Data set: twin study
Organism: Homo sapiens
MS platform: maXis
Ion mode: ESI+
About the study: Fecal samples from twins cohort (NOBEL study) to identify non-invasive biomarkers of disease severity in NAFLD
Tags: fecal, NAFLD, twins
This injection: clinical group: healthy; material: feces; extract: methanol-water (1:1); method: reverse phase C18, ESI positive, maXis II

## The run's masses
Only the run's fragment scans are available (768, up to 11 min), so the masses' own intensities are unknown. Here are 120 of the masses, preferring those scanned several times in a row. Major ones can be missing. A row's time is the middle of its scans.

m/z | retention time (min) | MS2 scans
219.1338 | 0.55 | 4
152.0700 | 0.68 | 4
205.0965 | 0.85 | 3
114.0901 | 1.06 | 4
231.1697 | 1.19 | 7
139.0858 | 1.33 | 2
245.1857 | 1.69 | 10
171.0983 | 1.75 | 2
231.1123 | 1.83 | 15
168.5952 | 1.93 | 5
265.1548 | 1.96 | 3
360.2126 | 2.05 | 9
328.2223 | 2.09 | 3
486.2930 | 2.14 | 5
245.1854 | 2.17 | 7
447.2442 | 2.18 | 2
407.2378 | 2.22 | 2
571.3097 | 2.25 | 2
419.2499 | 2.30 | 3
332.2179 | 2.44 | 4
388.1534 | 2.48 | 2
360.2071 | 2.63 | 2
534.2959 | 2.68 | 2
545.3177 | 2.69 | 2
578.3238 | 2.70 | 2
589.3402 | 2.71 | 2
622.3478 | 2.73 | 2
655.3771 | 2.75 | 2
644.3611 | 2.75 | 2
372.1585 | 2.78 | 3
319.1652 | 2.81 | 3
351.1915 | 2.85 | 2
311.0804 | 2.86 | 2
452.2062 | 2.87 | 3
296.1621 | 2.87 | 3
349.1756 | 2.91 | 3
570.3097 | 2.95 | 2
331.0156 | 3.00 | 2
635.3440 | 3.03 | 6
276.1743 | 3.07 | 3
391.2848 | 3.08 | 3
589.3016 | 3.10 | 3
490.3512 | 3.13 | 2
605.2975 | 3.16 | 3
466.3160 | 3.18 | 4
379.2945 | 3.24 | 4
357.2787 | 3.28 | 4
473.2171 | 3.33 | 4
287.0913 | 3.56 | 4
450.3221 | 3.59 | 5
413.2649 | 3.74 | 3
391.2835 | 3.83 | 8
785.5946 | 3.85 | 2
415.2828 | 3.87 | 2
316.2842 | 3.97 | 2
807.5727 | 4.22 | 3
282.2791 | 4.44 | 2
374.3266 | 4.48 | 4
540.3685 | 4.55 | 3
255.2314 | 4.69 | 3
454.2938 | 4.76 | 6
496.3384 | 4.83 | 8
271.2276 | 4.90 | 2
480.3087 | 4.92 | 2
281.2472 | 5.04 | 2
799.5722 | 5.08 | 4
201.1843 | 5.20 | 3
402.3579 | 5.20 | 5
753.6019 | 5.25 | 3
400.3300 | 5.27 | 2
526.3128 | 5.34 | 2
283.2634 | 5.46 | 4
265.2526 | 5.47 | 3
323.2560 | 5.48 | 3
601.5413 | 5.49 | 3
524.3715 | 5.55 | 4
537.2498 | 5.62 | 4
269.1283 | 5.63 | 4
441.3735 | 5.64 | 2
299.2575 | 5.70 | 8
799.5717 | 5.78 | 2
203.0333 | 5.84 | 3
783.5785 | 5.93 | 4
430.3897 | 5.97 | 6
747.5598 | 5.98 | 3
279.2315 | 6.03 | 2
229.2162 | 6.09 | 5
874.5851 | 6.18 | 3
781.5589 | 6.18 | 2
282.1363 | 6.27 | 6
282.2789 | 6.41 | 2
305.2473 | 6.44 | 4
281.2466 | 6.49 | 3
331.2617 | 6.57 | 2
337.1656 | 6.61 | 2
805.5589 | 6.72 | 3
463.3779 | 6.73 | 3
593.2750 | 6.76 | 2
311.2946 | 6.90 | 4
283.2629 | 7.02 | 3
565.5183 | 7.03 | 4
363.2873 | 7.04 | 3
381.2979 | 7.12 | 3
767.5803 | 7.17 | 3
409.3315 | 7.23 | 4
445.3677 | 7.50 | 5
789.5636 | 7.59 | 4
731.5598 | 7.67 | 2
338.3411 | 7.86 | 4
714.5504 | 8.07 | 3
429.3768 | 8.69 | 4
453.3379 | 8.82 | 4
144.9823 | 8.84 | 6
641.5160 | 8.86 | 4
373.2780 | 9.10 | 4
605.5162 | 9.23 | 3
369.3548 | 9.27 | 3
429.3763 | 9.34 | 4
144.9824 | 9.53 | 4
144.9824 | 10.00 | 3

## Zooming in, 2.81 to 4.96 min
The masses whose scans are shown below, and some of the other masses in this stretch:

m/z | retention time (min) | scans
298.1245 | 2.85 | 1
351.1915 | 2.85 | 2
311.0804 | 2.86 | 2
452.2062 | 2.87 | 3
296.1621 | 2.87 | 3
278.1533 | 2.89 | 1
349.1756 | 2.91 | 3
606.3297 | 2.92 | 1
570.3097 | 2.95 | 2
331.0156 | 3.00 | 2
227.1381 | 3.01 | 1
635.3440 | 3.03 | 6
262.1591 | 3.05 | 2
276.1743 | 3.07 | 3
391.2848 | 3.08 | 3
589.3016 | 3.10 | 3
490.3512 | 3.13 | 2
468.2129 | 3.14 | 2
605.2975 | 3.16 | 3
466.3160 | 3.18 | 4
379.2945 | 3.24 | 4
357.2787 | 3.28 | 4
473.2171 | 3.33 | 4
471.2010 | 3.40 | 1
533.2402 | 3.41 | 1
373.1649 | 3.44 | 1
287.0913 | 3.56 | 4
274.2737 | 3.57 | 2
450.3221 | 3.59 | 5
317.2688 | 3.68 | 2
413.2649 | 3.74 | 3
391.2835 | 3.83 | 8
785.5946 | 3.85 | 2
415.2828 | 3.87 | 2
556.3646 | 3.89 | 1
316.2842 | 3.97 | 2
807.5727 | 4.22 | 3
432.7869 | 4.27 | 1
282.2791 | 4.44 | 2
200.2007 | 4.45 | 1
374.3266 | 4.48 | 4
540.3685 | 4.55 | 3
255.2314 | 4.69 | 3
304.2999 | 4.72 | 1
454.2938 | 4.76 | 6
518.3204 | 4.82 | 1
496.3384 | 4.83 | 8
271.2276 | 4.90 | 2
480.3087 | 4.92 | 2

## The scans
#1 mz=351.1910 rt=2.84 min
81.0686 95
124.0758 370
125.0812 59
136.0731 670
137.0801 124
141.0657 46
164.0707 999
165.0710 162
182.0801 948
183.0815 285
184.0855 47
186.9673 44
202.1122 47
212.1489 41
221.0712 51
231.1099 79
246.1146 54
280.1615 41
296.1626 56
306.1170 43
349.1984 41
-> C18H27N2O5+; most likely C18H26N2O5 as [M+H]+. No structure assigned. This scan alone may not settle the call.
Peaks:
- 81.0686 = C6H9+
- 124.0758 = C7H10NO+
- 137.0801 = C5H13O4+
- 141.0657 = C6H9N2O2+
- 164.0707 = C9H10NO2+
- 182.0801 = C9H12NO3+
- 231.1099 = C13H15N2O2+

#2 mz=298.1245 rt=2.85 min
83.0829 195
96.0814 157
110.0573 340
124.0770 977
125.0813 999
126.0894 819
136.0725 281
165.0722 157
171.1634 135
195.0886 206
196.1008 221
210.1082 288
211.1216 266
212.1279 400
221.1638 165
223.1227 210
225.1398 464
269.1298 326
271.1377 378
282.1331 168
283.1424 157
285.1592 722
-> Losses from the precursor: C6H10O5 to 136.0725. Fragments with one fitting formula: 96.0814 C6H10N+.

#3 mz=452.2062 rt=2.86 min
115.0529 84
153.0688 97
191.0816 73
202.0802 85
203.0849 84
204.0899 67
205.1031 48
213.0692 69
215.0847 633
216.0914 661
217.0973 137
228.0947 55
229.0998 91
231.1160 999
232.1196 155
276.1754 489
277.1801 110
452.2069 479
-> Tentatively C[N+](C)(CCC=C1c2ccccc2C=Cc2ccccc21)C1OC(C(=O)[O-])C(O)C(O)C1O (C26H29NO6, [M+H]+).
Candidates for C26H29NO6 [M+H]+, with the chance of each:
- C[N+](C)(CCC=C1c2ccccc2C=Cc2ccccc21)C1OC(C(=O)[O-])C(O)C(O)C1O (0.60)
- something else (0.40)
Peaks:
- 115.0529 = C9H7+
- 153.0688 = C12H9+
- 203.0849 = C16H11+
- 213.0692 = C17H9+
- 215.0847 = C17H11+
- 229.0998 = C18H13+
- 231.1160 = C18H15+
- 276.1754 = C20H22N+
- 452.2069 = C26H30NO6+ (precursor)

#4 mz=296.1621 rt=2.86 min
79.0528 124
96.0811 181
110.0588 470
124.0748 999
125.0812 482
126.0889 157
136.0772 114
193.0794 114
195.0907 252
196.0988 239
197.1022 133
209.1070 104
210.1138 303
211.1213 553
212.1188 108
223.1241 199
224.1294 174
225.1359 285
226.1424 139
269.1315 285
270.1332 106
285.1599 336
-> Fragments with one fitting formula: 96.0811 C6H10N+.

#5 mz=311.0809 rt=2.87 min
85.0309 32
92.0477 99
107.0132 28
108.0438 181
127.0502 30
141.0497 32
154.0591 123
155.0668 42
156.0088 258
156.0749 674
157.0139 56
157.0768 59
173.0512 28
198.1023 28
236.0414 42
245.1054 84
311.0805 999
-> [M+H]+ of C12H14N4O4S, probably Sulfadimethoxine, COc1cc(NS(=O)(=O)c2ccc(N)cc2)nc(OC)n1. Class: Benzene and substituted derivatives.
Candidates for C12H14N4O4S [M+H]+, with the chance of each:
- Sulfadimethoxine, COc1cc(NS(=O)(=O)c2ccc(N)cc2)nc(OC)n1 (0.75)
- sulphamoprine, COc1cc(OC)nc(NS(=O)(=O)c2ccc(N)cc2)n1 (0.09)
- Sulfadoxine, COc1ncnc(NS(=O)(=O)c2ccc(N)cc2)c1OC (0.05)
- something else (0.11)
Peaks:
- 92.0477 = C6H6N+ (*c1ccc(N)cc1)
- 108.0438 = C6H6NO+
- 127.0502 = C5H7N2O2+
- 154.0591 = C6H8N3O2+ (*Nc1cc(OC)nc(OC)n1)
- 156.0749 = C6H10N3O2+ (*Nc1cc(OC)nc(OC)n1)
- 311.0805 = C12H15N4O4S+ (precursor)

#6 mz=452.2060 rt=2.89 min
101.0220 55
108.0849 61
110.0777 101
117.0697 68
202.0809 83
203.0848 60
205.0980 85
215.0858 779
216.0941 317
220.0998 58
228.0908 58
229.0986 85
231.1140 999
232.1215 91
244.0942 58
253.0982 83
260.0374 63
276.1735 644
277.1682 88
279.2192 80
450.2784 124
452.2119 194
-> Tentative composition C26H30NO6+.
Candidates for C26H29NO6 [M+H]+, with the chance of each:
- C[N+](C)(CCC=C1c2ccccc2C=Cc2ccccc21)C1OC(C(=O)[O-])C(O)C(O)C1O (0.20)
- something else (0.80)
Peaks:
- 101.0220 = C4H5O3+
- 117.0697 = C9H9+
- 203.0848 = C16H11+
- 215.0858 = C17H11+
- 229.0986 = C18H13+
- 231.1140 = C18H15+
- 244.0942 = C14H14NO3+
- 276.1735 = C20H22N+

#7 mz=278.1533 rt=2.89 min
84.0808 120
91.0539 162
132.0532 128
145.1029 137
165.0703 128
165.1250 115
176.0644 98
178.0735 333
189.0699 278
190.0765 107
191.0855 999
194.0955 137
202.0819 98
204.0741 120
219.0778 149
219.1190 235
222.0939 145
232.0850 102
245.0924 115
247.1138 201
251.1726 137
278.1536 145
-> Tentative composition C19H20NO+.
Peaks:
- 84.0808 = C5H10N+
- 91.0539 = C7H7+
- 165.0703 = C13H9+
- 189.0699 = C15H9+ (loss of C4H11NO)
- 191.0855 = C15H11+ (loss of C4H9NO)
- 194.0955 = C14H12N+ (loss of C5H8O)
- 219.0778 = C16H11O+ (loss of C3H9N)
- 278.1536 = C19H20NO+ (precursor)

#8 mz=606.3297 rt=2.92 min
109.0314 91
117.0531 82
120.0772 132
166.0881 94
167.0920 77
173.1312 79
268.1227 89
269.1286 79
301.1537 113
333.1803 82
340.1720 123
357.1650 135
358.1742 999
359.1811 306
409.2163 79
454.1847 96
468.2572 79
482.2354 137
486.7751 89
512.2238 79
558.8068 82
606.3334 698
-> Fragments with one fitting formula: 117.0531 C5H9O3+.

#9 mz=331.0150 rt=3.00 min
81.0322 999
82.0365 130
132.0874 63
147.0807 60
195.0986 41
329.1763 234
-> C12H12ClN2O5S+; most likely C12H11ClN2O5S as [M+H]+. No structure assigned. Class: Benzene and substituted derivatives.
Peaks:
- 81.0322 = C5H5O+
- 147.0807 = C10H11O+

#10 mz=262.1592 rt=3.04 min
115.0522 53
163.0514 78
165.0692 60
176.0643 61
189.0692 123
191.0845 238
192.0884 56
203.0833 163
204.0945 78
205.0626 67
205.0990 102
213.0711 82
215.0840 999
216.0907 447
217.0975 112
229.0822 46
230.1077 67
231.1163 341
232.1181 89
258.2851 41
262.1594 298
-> The ion is C19H20N+. Class: Dibenzocycloheptenes.
Peaks:
- 115.0522 = C9H7+
- 165.0692 = C13H9+ (loss of C6H11N)
- 189.0692 = C15H9+ (loss of C4H11N)
- 191.0845 = C15H11+ (loss of C4H9N)
- 203.0833 = C16H11+ (loss of C3H9N)
- 205.0990 = C16H13+ (loss of C3H7N)
- 231.1163 = C18H15+ (loss of CH5N)
- 262.1594 = C19H20N+ (precursor)

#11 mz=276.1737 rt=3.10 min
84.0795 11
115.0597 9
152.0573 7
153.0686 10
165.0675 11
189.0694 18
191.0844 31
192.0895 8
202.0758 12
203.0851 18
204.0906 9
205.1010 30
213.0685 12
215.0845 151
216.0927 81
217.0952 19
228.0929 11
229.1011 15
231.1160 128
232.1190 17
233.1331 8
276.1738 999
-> The ion is C20H22N+. Class: Dibenzocycloheptenes.
Peaks:
- 84.0795 = C5H10N+
- 153.0686 = C12H9+
- 165.0675 = C13H9+
- 189.0694 = C15H9+ (loss of C5H13N)
- 191.0844 = C15H11+ (loss of C5H11N)
- 203.0851 = C16H11+ (loss of C4H11N)
- 205.1010 = C16H13+ (loss of C4H9N)
- 231.1160 = C18H15+ (loss of C2H7N)
- 233.1331 = C18H17+ (loss of C2H5N)
- 276.1738 = C20H22N+ (precursor)

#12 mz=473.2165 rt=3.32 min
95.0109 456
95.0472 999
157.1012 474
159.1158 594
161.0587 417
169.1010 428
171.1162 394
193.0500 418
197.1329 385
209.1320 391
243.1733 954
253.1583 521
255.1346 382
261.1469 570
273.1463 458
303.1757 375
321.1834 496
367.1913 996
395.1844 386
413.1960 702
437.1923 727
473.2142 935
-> Tentative composition C26H33O8+. This scan alone may not settle the call.
Peaks:
- 95.0109 = C5H3O2+
- 95.0472 = C6H7O+
- 157.1012 = C12H13+
- 159.1158 = C12H15+
- 161.0587 = C10H9O2+
- 169.1010 = C13H13+
- 171.1162 = C13H15+
- 193.0500 = C10H9O4+
- 197.1329 = C15H17+
- 209.1320 = C16H17+
- 243.1733 = C17H23O+
- 253.1583 = C18H21O+
- 255.1346 = C17H19O2+
- 261.1469 = C16H21O3+
- 273.1463 = C17H21O3+
- 321.1834 = C22H25O2+
- 367.1913 = C23H27O4+
- 395.1844 = C24H27O5+ (loss of C2H6O3)
- 413.1960 = C24H29O6+ (loss of C2H4O2)
- 437.1923 = C26H29O6+ (loss of 2 H2O)
- 473.2142 = C26H33O8+ (precursor)

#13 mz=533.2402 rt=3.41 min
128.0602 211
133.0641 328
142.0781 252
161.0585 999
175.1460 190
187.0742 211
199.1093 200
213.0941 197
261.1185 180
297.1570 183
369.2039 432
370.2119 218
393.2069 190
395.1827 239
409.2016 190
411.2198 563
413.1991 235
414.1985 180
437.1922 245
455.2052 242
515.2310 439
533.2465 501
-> Tentative formulas, best first: C32H32F3N2O2+ 0.54; C32H34N2NaO4+ 0.42. The first would be C32H31F3N2O2 as [M+H]+. Under C32H32F3N2O2+: assigned ions: 515.2310 C32H30F3N2O+, 370.2119 C26H28NO+, 199.1093 C14H15O+, 187.0742 C12H11O2+, 175.1460 C13H19+, 161.0585 C10H9O2+.

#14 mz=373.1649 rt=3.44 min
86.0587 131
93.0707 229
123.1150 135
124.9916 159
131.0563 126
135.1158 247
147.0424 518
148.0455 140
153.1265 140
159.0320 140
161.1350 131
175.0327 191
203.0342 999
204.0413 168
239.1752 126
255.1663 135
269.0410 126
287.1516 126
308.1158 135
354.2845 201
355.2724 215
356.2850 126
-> Fragments with one fitting formula: 135.1158 C10H15+, 93.0707 C7H9+, 86.0587 C4H8NO+.

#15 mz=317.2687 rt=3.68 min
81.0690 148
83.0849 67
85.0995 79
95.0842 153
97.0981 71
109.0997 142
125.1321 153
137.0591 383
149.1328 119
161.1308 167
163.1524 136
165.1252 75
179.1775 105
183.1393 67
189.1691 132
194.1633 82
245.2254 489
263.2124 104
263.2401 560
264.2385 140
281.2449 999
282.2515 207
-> Tentative composition C18H37O4+.
Candidates for C18H36O4 [M+H]+, with the chance of each:
- 9,10-Dihydroxystearic acid, CCCCCCCCC(O)C(O)CCCCCCCC(=O)O (0.28)
- 10,18-dihydroxyoctadecanoic acid, O=C(O)CCCCCCCCC(O)CCCCCCCCO (0.07)
- 9,18-dihydroxyoctadecanoic acid, O=C(O)CCCCCCCC(O)CCCCCCCCCO (0.06)
- something else (0.59)
Peaks:
- 81.0690 = C6H9+
- 83.0849 = C6H11+
- 85.0995 = C6H13+
- 95.0842 = C7H11+
- 109.0997 = C8H13+
- 125.1321 = C9H17+
- 149.1328 = C11H17+
- 161.1308 = C12H17+
- 165.1252 = C11H17O+
- 245.2254 = C18H29+
- 281.2449 = C18H33O2+ (loss of 2 H2O)

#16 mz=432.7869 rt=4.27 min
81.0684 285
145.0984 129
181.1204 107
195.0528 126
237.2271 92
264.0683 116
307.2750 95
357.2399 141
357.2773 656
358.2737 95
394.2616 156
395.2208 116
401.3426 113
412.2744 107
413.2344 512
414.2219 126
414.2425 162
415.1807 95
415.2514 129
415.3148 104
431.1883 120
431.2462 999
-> No annotation.

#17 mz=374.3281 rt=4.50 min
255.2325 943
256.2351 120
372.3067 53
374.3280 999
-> [M]+ of C21H44NO4; probably bis(2-hydroxyethyl)-methyl-(2-tetradecanoyloxyethyl)azanium, CCCCCCCCCCCCCC(=O)OCC[N+](C)(CCO)CCO or a near isomer. This scan alone may not settle the call.
Peaks:
- 255.2325 = C16H31O2+
- 374.3280 = C21H44NO4+ (precursor)

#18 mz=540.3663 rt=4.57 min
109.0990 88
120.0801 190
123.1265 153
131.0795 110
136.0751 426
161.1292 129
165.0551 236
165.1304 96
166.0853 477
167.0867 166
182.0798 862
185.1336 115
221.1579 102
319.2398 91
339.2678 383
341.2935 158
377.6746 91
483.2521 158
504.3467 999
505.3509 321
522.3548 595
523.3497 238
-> Tentatively Phe-DCA, CC(CCC(=O)NC(Cc1ccccc1)C(=O)O)C1CCC2C3CCC4CC(O)CCC4(C)C3CC(O)C12C or a related isomer (C33H49NO5, [M+H]+). Class: Steroids and steroid derivatives.
Peaks:
- 120.0801 = C8H10N+
- 136.0751 = C8H10NO+
- 166.0853 = C9H12NO2+
- 182.0798 = C9H12NO3+
- 319.2398 = C24H31+
- 339.2678 = C24H35O+
- 504.3467 = C33H46NO3+ (loss of 2 H2O)
- 522.3548 = C33H48NO4+ (loss of H2O)

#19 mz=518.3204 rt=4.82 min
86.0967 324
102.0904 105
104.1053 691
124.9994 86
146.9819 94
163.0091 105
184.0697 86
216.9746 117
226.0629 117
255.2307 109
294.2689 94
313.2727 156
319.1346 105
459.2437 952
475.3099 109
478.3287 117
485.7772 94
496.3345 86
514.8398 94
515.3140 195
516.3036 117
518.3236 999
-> Likely the lipid LPC 16:0 (C24H50NO7P, [M+Na]+).
Peaks:
- 86.0967 = C5H12N+
- 102.0904 = C5H12NO+
- 104.1053 = C5H14NO+
- 146.9819 = C2H5NaO4P+
- 255.2307 = C16H31O2+
- 313.2727 = C19H37O3+
- 459.2437 = C21H41NaO7P+ (loss of C3H9N)
- 475.3099 = C23H49NaO6P+ (loss of HNCO)
- 478.3287 = C24H49NO6P+ (loss of HNaO)
- 518.3236 = C24H50NNaO7P+ (precursor)

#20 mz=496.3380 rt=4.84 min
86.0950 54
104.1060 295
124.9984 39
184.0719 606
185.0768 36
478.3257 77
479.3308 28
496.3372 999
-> Comes out with scan 19, and the two masses fit one molecule, C24H50NO7P, as [M+Na]+ there and [M+H]+ here. Fragments are those of a lysophosphatidylcholine. Mass fits LPC 16:0, C24H50NO7P, as [M+H]+.
Peaks:
- 86.0950 = C5H12N+
- 104.1060 = C5H14NO+
- 124.9984 = C2H6O4P+
- 184.0719 = C5H15NO4P+
- 478.3257 = C24H49NO6P+ (loss of H2O)
- 496.3372 = C24H51NO7P+ (precursor)

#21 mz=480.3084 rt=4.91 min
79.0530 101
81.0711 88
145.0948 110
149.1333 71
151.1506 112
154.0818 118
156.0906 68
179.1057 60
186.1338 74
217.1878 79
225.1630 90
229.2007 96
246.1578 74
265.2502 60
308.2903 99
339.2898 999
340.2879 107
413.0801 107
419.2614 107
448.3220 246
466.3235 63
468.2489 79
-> [M+H]+ of LPE 18:1, C23H46NO7P (rule-based lipid annotation).
Peaks:
- 79.0530 = C6H7+
- 179.1057 = C11H15O2+
- 225.1630 = C17H21+
- 265.2502 = C18H33O+
- 308.2903 = C20H38NO+
- 339.2898 = C21H39O3+

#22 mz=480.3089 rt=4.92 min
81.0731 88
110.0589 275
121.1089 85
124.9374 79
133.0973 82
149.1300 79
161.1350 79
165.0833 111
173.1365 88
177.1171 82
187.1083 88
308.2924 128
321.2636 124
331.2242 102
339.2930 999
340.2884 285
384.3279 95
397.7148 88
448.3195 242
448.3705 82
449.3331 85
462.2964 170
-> The ion is C23H47NO7P+.

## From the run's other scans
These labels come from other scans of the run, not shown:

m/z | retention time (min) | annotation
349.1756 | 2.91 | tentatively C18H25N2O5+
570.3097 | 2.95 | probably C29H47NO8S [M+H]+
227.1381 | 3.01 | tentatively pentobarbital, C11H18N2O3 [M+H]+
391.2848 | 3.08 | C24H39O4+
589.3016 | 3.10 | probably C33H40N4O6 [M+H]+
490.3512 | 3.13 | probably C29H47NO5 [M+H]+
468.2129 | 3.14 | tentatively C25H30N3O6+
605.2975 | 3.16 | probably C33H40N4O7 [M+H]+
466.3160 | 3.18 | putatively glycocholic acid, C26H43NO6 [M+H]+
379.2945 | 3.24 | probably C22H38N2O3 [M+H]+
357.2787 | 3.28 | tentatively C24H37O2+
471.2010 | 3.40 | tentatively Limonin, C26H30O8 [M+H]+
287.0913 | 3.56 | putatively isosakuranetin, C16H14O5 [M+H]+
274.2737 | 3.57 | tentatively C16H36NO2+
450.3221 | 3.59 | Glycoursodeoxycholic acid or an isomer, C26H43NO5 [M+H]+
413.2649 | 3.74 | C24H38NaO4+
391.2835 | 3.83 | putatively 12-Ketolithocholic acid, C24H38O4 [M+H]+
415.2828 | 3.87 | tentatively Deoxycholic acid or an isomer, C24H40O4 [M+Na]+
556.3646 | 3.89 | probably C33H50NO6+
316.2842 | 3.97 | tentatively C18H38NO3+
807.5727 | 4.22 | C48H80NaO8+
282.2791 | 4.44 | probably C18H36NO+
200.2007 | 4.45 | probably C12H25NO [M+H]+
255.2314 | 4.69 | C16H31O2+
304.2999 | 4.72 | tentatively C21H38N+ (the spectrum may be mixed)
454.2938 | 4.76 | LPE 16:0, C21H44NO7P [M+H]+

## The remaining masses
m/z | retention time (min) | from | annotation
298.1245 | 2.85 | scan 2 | unknown
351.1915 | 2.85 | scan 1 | probably C18H26N2O5 [M+H]+
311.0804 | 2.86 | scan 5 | likely Sulfadimethoxine, C12H14N4O4S [M+H]+, often an added standard
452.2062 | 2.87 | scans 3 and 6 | tentatively C[N+](C)(CCC=C1c2ccccc2C=Cc2ccccc21)C1OC(C(=O)[O-])C(O)C(O)C1O, C26H29NO6 [M+H]+
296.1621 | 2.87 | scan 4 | unknown
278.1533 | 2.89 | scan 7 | tentatively C19H20NO+
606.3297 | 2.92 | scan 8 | unknown
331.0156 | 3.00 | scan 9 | probably C12H11ClN2O5S [M+H]+
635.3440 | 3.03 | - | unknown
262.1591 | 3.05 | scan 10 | C19H20N+
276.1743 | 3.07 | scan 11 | C20H22N+
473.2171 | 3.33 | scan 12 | tentatively C26H33O8+
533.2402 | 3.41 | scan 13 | unknown
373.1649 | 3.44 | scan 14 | unknown
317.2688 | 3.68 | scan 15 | tentatively C18H37O4+
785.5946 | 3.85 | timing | probably [2M+H]+ of the molecule that gives 415.2828 (tentatively Deoxycholic acid or an isomer)
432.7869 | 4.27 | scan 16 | unknown
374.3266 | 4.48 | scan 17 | likely bis(2-hydroxyethyl)-methyl-(2-tetradecanoyloxyethyl)azanium or an isomer, C21H44NO4 [M]+, usually a lab contaminant
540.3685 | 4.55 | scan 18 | tentatively Phe-DCA or an isomer, C33H49NO5 [M+H]+
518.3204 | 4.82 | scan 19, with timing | probably [M+Na]+ of the molecule that gives 496.3384 (LPC 16:0)
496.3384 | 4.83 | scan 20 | LPC 16:0, C24H50NO7P [M+H]+
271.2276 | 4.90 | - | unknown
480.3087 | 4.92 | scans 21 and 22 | LPE 18:1, C23H46NO7P [M+H]+

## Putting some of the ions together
- At 3.87 min, 2 masses probably come from one molecule, tentatively Deoxycholic acid or an isomer (C24H40O4): 415.2828 [M+Na]+ and 785.5946 [2M+H]+.
- At 4.83 min, 2 masses probably come from one molecule, LPC 16:0 (C24H50NO7P): 496.3384 [M+H]+ and 518.3204 [M+Na]+.